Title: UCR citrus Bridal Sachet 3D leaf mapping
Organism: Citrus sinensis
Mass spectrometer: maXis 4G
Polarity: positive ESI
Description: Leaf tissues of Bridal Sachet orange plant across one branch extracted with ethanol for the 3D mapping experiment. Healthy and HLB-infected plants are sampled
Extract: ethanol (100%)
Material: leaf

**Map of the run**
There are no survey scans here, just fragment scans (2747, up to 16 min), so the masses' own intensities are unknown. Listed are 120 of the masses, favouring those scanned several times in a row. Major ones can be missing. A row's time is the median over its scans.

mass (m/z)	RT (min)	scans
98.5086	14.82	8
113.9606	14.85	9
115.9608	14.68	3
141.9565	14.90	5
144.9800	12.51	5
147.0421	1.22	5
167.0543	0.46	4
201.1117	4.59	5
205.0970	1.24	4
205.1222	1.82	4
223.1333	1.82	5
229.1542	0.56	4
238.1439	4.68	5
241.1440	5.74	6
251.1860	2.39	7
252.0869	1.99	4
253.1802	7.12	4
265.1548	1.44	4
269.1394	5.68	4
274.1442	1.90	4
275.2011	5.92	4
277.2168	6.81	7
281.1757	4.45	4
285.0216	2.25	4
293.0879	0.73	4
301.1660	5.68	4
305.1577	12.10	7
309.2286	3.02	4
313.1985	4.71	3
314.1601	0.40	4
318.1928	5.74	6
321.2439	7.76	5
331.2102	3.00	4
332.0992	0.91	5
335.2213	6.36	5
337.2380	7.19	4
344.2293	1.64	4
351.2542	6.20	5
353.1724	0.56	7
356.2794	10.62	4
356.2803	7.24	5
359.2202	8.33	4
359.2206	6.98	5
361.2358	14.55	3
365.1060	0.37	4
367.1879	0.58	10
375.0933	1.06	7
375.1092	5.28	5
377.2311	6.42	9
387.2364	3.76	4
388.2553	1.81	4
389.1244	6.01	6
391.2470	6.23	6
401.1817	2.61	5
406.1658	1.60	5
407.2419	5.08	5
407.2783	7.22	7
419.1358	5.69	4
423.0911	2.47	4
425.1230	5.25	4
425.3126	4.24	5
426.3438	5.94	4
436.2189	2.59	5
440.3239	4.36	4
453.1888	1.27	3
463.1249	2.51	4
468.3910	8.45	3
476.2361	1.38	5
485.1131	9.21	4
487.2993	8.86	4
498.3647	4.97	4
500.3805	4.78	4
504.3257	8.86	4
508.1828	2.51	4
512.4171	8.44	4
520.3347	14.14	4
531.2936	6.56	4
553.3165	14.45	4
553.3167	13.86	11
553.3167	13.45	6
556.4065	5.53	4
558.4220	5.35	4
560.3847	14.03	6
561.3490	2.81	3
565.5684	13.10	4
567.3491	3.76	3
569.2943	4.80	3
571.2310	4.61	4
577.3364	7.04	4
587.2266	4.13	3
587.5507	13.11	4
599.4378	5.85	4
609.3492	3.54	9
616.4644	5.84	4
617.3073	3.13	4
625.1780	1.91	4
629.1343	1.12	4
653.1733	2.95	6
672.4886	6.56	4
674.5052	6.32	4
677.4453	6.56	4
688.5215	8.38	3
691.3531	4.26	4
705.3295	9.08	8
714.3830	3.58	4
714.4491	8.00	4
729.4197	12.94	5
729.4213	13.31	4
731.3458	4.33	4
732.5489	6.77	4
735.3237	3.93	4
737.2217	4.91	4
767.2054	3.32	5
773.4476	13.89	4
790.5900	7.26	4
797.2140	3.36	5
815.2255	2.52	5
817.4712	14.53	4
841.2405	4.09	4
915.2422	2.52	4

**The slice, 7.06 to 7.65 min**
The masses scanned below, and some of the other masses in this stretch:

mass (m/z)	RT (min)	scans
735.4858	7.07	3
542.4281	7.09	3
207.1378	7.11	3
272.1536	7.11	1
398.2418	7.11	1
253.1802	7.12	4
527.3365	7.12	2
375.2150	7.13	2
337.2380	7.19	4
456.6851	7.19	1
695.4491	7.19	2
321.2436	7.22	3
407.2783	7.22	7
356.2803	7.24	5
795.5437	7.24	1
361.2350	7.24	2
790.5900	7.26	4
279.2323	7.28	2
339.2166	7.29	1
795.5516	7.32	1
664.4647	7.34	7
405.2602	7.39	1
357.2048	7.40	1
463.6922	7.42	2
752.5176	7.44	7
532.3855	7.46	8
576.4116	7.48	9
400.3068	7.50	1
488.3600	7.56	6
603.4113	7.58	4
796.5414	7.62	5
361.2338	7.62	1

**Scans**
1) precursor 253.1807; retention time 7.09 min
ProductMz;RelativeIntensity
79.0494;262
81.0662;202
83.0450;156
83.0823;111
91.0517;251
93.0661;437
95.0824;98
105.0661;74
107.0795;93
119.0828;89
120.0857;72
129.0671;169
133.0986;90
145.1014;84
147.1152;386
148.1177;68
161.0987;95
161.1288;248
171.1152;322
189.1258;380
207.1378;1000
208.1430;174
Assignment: Likely formula C15H24O3 ([M+H]+, ion C15H25O3+). This scan alone may not settle the call. (p = 0.74).
Peaks: 207.1378 = C13H19O2+ loss of C2H6O; 189.1258 = C13H17O+; 171.1152 = C13H15+; 147.1152 = C11H15+ loss of C4H10O3

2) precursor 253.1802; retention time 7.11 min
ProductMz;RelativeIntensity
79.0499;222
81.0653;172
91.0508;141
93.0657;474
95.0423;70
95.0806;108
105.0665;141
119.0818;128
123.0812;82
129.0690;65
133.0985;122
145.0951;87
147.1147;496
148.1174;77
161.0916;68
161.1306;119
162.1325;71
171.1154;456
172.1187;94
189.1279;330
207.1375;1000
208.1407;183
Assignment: Composition C15H25O3+; not identified further. This scan alone may not settle the call. Some main peaks are unassigned, so the spectrum may be mixed.

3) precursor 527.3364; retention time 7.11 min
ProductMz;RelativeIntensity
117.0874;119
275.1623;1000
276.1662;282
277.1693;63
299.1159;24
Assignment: Appears at about the same time as scan 1, and the two masses fit one molecule, C15H24O3, as [M+H]+ there and [2M+Na]+ here. So this ion is probably C30H48NaO6+.

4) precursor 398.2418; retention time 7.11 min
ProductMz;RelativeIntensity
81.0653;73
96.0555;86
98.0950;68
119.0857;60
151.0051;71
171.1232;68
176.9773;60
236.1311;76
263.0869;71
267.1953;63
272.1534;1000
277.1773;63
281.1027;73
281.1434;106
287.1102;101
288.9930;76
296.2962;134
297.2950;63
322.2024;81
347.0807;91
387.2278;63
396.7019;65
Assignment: By mass alone: 119.0857 C9H11+, 98.0950 C6H12N+.

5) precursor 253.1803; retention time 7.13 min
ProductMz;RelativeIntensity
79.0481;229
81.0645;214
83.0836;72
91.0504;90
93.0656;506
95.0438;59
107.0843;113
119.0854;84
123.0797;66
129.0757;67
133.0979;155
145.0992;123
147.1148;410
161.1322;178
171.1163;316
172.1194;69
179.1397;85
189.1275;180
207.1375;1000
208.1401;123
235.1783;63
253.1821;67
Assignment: Likely formula C15H24O3 ([M+H]+, ion C15H25O3+). This scan alone may not settle the call. (p = 0.74).
Peaks: 207.1375 = C13H19O2+ loss of C2H6O; 189.1275 = C13H17O+; 171.1163 = C13H15+; 161.1322 = C12H17+ loss of C3H8O3; 123.0797 = C8H11O+ loss of C7H14O2; 119.0854 = C9H11+ loss of C6H14O3; 107.0843 = C8H11+ loss of C7H14O3

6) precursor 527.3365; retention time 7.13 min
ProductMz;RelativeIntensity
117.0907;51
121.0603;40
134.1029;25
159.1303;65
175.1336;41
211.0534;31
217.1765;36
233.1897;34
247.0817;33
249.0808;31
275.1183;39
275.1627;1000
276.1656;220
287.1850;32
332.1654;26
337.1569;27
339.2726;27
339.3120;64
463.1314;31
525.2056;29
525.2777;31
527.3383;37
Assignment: Comes out with scan 1, and together they fit one molecule, C15H24O3, as [M+H]+ there and [2M+Na]+ here. That would make the ion C30H48NaO6+.
Peaks: 527.3383 = precursor; 117.0907 = C6H13O2+

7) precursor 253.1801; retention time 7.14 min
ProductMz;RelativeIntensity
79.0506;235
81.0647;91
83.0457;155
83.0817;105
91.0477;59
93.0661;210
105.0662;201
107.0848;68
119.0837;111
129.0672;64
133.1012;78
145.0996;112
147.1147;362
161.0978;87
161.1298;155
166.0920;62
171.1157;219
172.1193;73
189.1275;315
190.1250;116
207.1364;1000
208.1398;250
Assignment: Tentative composition C15H25O3+. This scan alone may not settle the call. Some main peaks are unassigned, so the spectrum may be mixed.

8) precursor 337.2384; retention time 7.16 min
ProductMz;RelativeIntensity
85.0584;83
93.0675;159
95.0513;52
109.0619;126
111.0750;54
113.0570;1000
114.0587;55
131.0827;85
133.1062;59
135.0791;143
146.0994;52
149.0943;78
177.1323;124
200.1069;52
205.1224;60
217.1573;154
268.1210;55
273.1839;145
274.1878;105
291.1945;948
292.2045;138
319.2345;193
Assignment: Composition C20H33O4+; not identified further. Some main peaks are unassigned, so the spectrum may be mixed.

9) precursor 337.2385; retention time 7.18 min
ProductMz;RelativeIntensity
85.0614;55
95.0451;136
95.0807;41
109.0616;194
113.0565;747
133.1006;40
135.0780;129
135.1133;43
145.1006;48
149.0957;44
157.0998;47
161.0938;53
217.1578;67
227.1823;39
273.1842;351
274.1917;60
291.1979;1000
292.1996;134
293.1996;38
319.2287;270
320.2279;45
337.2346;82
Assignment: Composition C20H33O4+; not identified further. This scan alone may not settle the call.

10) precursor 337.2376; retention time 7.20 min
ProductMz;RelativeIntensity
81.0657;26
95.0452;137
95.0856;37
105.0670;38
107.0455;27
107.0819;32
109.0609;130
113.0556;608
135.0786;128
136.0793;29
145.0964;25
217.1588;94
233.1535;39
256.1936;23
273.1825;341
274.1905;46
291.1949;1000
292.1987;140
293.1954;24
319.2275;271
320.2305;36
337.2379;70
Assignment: Likely formula C20H32O4 ([M+H]+, ion C20H33O4+). This scan alone may not settle the call. (p = 0.72).
Peaks: 337.2379 = precursor; 319.2275 = C20H31O3+ loss of H2O; 291.1949 = C18H27O3+ loss of C2H6O; 273.1825 = C18H25O2+; 217.1588 = C15H21O+ loss of C5H12O3

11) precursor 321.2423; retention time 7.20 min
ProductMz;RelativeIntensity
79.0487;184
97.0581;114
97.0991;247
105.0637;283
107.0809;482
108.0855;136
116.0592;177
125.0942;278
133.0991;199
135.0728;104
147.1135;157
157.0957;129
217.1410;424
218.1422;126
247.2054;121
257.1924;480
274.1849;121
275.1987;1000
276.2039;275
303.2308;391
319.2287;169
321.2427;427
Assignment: Composition C20H33O3+; not identified further. Some main peaks are unassigned, so the spectrum may be mixed.

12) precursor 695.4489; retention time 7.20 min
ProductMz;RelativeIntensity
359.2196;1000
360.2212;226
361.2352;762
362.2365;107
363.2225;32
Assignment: Appears at about the same time as scan 10, and the two masses fit one molecule, C20H32O4, as [M+H]+ there and [2M+Na]+ here. The ion is then C40H64NaO8+.

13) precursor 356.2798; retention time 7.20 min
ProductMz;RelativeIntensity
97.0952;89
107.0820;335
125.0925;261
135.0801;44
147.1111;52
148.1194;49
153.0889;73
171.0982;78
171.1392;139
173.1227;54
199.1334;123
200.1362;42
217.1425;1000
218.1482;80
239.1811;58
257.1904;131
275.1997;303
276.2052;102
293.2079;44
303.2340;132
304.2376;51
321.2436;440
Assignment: Likely formula C20H34O4 ([M+NH4]+, ion C20H38NO4+). (p = 0.83).
Peaks: 293.2079 = C18H29O3+; 275.1997 = C18H27O2+; 257.1904 = C18H25O+; 217.1425 = C11H21O4+ loss of C9H17N; 199.1334 = C11H19O3+ loss of C9H19NO; 135.0801 = C9H11O+

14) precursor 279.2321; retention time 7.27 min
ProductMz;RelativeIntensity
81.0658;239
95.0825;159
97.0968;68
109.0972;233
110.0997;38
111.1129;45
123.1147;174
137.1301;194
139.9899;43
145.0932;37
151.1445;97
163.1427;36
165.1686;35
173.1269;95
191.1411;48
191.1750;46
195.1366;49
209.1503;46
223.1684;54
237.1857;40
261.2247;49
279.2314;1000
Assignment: Composition C18H31O2+; not identified further. This scan alone may not settle the call.

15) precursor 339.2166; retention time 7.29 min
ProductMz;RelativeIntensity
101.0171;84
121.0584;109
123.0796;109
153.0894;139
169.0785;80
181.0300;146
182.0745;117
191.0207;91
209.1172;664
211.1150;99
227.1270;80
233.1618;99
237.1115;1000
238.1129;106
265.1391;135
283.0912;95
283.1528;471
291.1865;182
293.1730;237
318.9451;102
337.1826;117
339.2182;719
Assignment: Losses from the precursor: C2H6O to 293.1730, C4H8 to 283.1528. Formula candidates: C19H31O5+ 0.43.

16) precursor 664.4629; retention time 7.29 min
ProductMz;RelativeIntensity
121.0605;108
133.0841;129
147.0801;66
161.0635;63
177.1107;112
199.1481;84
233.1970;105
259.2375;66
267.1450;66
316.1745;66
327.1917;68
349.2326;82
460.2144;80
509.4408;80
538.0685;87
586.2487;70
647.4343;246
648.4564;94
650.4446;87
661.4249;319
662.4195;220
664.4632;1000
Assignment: Tentative composition C34H66NO11+. This scan alone may not settle the call.

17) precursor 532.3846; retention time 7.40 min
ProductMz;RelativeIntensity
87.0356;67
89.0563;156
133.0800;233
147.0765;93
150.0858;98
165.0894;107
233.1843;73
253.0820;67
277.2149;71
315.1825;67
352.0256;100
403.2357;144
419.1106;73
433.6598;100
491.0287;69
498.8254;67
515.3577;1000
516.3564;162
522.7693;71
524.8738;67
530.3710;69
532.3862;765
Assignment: [M+NH4]+ of C28H50O8; best candidate, uncertain: CC(C)(C)CC(C)(C)c1ccc(OCCOCCOCCOCCOCCOCCOCCO)cc1. This scan alone may not settle the call. (p = 0.59).
Peaks: 532.3862 = precursor; 515.3577 = C28H51O8+ loss of NH3; 277.2149 = C18H29O2+; 165.0894 = C10H13O2+
Possible structures for C28H50O8 [M+NH4]+ (probability): CC(C)(C)CC(C)(C)c1ccc(OCCOCCOCCOCCOCCOCCOCCO)cc1, p=0.59; CCCCCCCCc1ccc(OCCOCCOCCOCCOCCOCCOCCO)cc1, p=0.03; something else, p=0.38

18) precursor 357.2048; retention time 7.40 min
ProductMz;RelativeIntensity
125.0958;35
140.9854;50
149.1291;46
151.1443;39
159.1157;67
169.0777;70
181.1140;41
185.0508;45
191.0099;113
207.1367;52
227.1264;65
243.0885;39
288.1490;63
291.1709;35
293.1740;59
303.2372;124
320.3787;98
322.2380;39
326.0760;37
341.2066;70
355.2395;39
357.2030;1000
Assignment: Tentative composition C20H30NaO4+.

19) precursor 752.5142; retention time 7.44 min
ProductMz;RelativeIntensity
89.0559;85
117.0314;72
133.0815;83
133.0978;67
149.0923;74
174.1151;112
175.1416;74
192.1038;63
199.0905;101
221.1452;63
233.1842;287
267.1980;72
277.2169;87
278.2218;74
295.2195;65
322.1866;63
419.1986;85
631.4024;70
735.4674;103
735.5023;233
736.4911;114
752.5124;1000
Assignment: Tentative composition C38H74NO13+. This scan alone may not settle the call.

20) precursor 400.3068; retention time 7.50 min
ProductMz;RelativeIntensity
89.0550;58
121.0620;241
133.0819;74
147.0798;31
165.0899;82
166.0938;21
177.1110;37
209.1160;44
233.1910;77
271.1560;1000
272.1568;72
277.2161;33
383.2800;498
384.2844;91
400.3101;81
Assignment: Composition C22H42NO5+; not identified further. This scan alone may not settle the call.

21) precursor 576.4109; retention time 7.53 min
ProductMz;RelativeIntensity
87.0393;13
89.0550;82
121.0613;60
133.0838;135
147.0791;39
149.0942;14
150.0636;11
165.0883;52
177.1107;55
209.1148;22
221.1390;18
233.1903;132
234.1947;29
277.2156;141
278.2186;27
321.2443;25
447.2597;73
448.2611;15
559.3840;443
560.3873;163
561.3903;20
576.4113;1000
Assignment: [M+NH4]+ of C30H54O9, probably Anapoe-X-114, CC(C)(C)CC(C)(C)c1ccc(OCCOCCOCCOCCOCCOCCOCCOCCO)cc1. (p = 0.75). Class: Benzene and substituted derivatives.
Peaks: 576.4113 = precursor; 559.3840 = C30H55O9+ loss of NH3; 447.2597 = C22H39O9+ from *c1ccc(OCCOCCOCCOCCOCCOCCOCCOCCO)cc1; 277.2156 = C18H29O2+ from *CCOCCOc1ccc(C(C)(C)CC(C)(C)C)cc1; 233.1903 = C16H25O+ from *CCOc1ccc(C(C)(C)CC(C)(C)C)cc1; 221.1390 = C10H21O5+ from *CCOCCOCCOCCOCCO; 177.1107 = C8H17O4+ from *CCOCCOCCOCCO; 147.0791 = C10H11O+
Possible structures for C30H54O9 [M+NH4]+ (probability): Anapoe-X-114, CC(C)(C)CC(C)(C)c1ccc(OCCOCCOCCOCCOCCOCCOCCOCCO)cc1, p=0.75; CCCCCCCCc1ccc(OCCOCCOCCOCCOCCOCCOCCOCCO)cc1, p=0.04; something else, p=0.21

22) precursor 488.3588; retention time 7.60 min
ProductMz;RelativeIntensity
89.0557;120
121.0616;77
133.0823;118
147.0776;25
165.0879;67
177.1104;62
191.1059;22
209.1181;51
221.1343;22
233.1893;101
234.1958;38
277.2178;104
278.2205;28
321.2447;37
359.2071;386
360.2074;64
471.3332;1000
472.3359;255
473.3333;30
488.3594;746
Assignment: [M+NH4]+ of C26H46O7, probably CC(C)(C)CC(C)(C)c1ccc(OCCOCCOCCOCCOCCOCCO)cc1. (p = 0.76).
Peaks: 488.3594 = precursor; 471.3332 = C26H47O7+ loss of NH3; 359.2071 = C18H31O7+ from *c1ccc(OCCOCCOCCOCCOCCOCCO)cc1; 233.1893 = C16H25O+ from *CCOc1ccc(C(C)(C)CC(C)(C)C)cc1
Possible structures for C26H46O7 [M+NH4]+ (probability): CC(C)(C)CC(C)(C)c1ccc(OCCOCCOCCOCCOCCOCCO)cc1, p=0.76; something else, p=0.24

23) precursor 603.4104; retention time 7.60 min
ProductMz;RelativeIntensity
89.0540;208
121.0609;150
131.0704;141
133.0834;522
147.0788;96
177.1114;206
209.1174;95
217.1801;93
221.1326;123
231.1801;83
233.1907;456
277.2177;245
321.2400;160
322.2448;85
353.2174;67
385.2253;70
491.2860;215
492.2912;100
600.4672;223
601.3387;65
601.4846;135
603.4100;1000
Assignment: Composition C32H59O10+; not identified further. This scan alone may not settle the call.

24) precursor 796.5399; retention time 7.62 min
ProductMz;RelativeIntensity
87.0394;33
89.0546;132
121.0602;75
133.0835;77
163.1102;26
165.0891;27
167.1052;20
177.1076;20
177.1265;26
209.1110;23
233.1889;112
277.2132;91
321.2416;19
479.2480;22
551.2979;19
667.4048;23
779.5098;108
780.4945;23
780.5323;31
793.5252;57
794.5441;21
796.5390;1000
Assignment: Composition C40H78NO14+; not identified further. This scan alone may not settle the call.

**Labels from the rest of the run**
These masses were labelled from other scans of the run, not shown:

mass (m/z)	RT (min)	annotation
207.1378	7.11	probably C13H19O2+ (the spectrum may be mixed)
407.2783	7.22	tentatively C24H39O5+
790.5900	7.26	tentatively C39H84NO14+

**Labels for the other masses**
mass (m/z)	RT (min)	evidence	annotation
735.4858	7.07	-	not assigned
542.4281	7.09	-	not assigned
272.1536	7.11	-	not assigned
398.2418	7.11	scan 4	not assigned
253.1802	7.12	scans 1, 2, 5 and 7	probably C15H24O3 [M+H]+
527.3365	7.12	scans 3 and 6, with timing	probably [2M+Na]+ of the molecule that gives 253.1802 (C15H24O3)
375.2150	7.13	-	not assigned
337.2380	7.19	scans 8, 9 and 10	probably C20H32O4 [M+H]+
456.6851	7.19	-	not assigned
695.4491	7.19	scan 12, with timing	probably [2M+Na]+ of the molecule that gives 337.2380 (C20H32O4)
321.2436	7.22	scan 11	probably C20H33O3+ (the spectrum may be mixed)
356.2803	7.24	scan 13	probably C20H34O4 [M+NH4]+
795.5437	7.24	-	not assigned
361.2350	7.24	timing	probably [M+Na]+ of the molecule that gives 356.2803 (C20H34O4)
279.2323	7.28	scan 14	probably C18H31O2+
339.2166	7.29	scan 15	not assigned
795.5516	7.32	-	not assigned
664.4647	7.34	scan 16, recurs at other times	tentatively C34H66NO11+ (perhaps background, or a peak's tail)
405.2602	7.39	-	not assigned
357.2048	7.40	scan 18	tentatively C20H30NaO4+
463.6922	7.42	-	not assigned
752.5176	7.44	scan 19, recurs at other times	tentatively C38H74NO13+ (perhaps background, or a peak's tail)
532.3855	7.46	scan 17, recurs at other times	tentatively CC(C)(C)CC(C)(C)c1ccc(OCCOCCOCCOCCOCCOCCOCCO)cc1, C28H50O8 [M+NH4]+, usually a lab contaminant (perhaps background, or a peak's tail)
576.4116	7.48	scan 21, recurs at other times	likely Anapoe-X-114, C30H54O9 [M+NH4]+, usually a lab contaminant (perhaps background, or a peak's tail)
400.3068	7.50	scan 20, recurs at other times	probably C22H42NO5+ (perhaps background, or a peak's tail)
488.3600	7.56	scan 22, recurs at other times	likely CC(C)(C)CC(C)(C)c1ccc(OCCOCCOCCOCCOCCOCCO)cc1, C26H46O7 [M+NH4]+, usually a lab contaminant (perhaps background, or a peak's tail)
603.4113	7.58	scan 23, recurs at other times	probably C32H59O10+ (perhaps background, or a peak's tail)
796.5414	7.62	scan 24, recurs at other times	probably C40H78NO14+ (perhaps background, or a peak's tail)
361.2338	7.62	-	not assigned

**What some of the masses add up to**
- At 7.12 min, 2 masses probably come from one molecule, C15H24O3: 253.1802 [M+H]+ and 527.3365 [2M+Na]+.
- At 7.19 min, 2 masses probably come from one molecule, C20H32O4: 337.2380 [M+H]+ and 695.4491 [2M+Na]+.
- At 7.24 min, 2 masses probably come from one molecule, C20H34O4: 356.2803 [M+NH4]+ and 361.2350 [M+Na]+.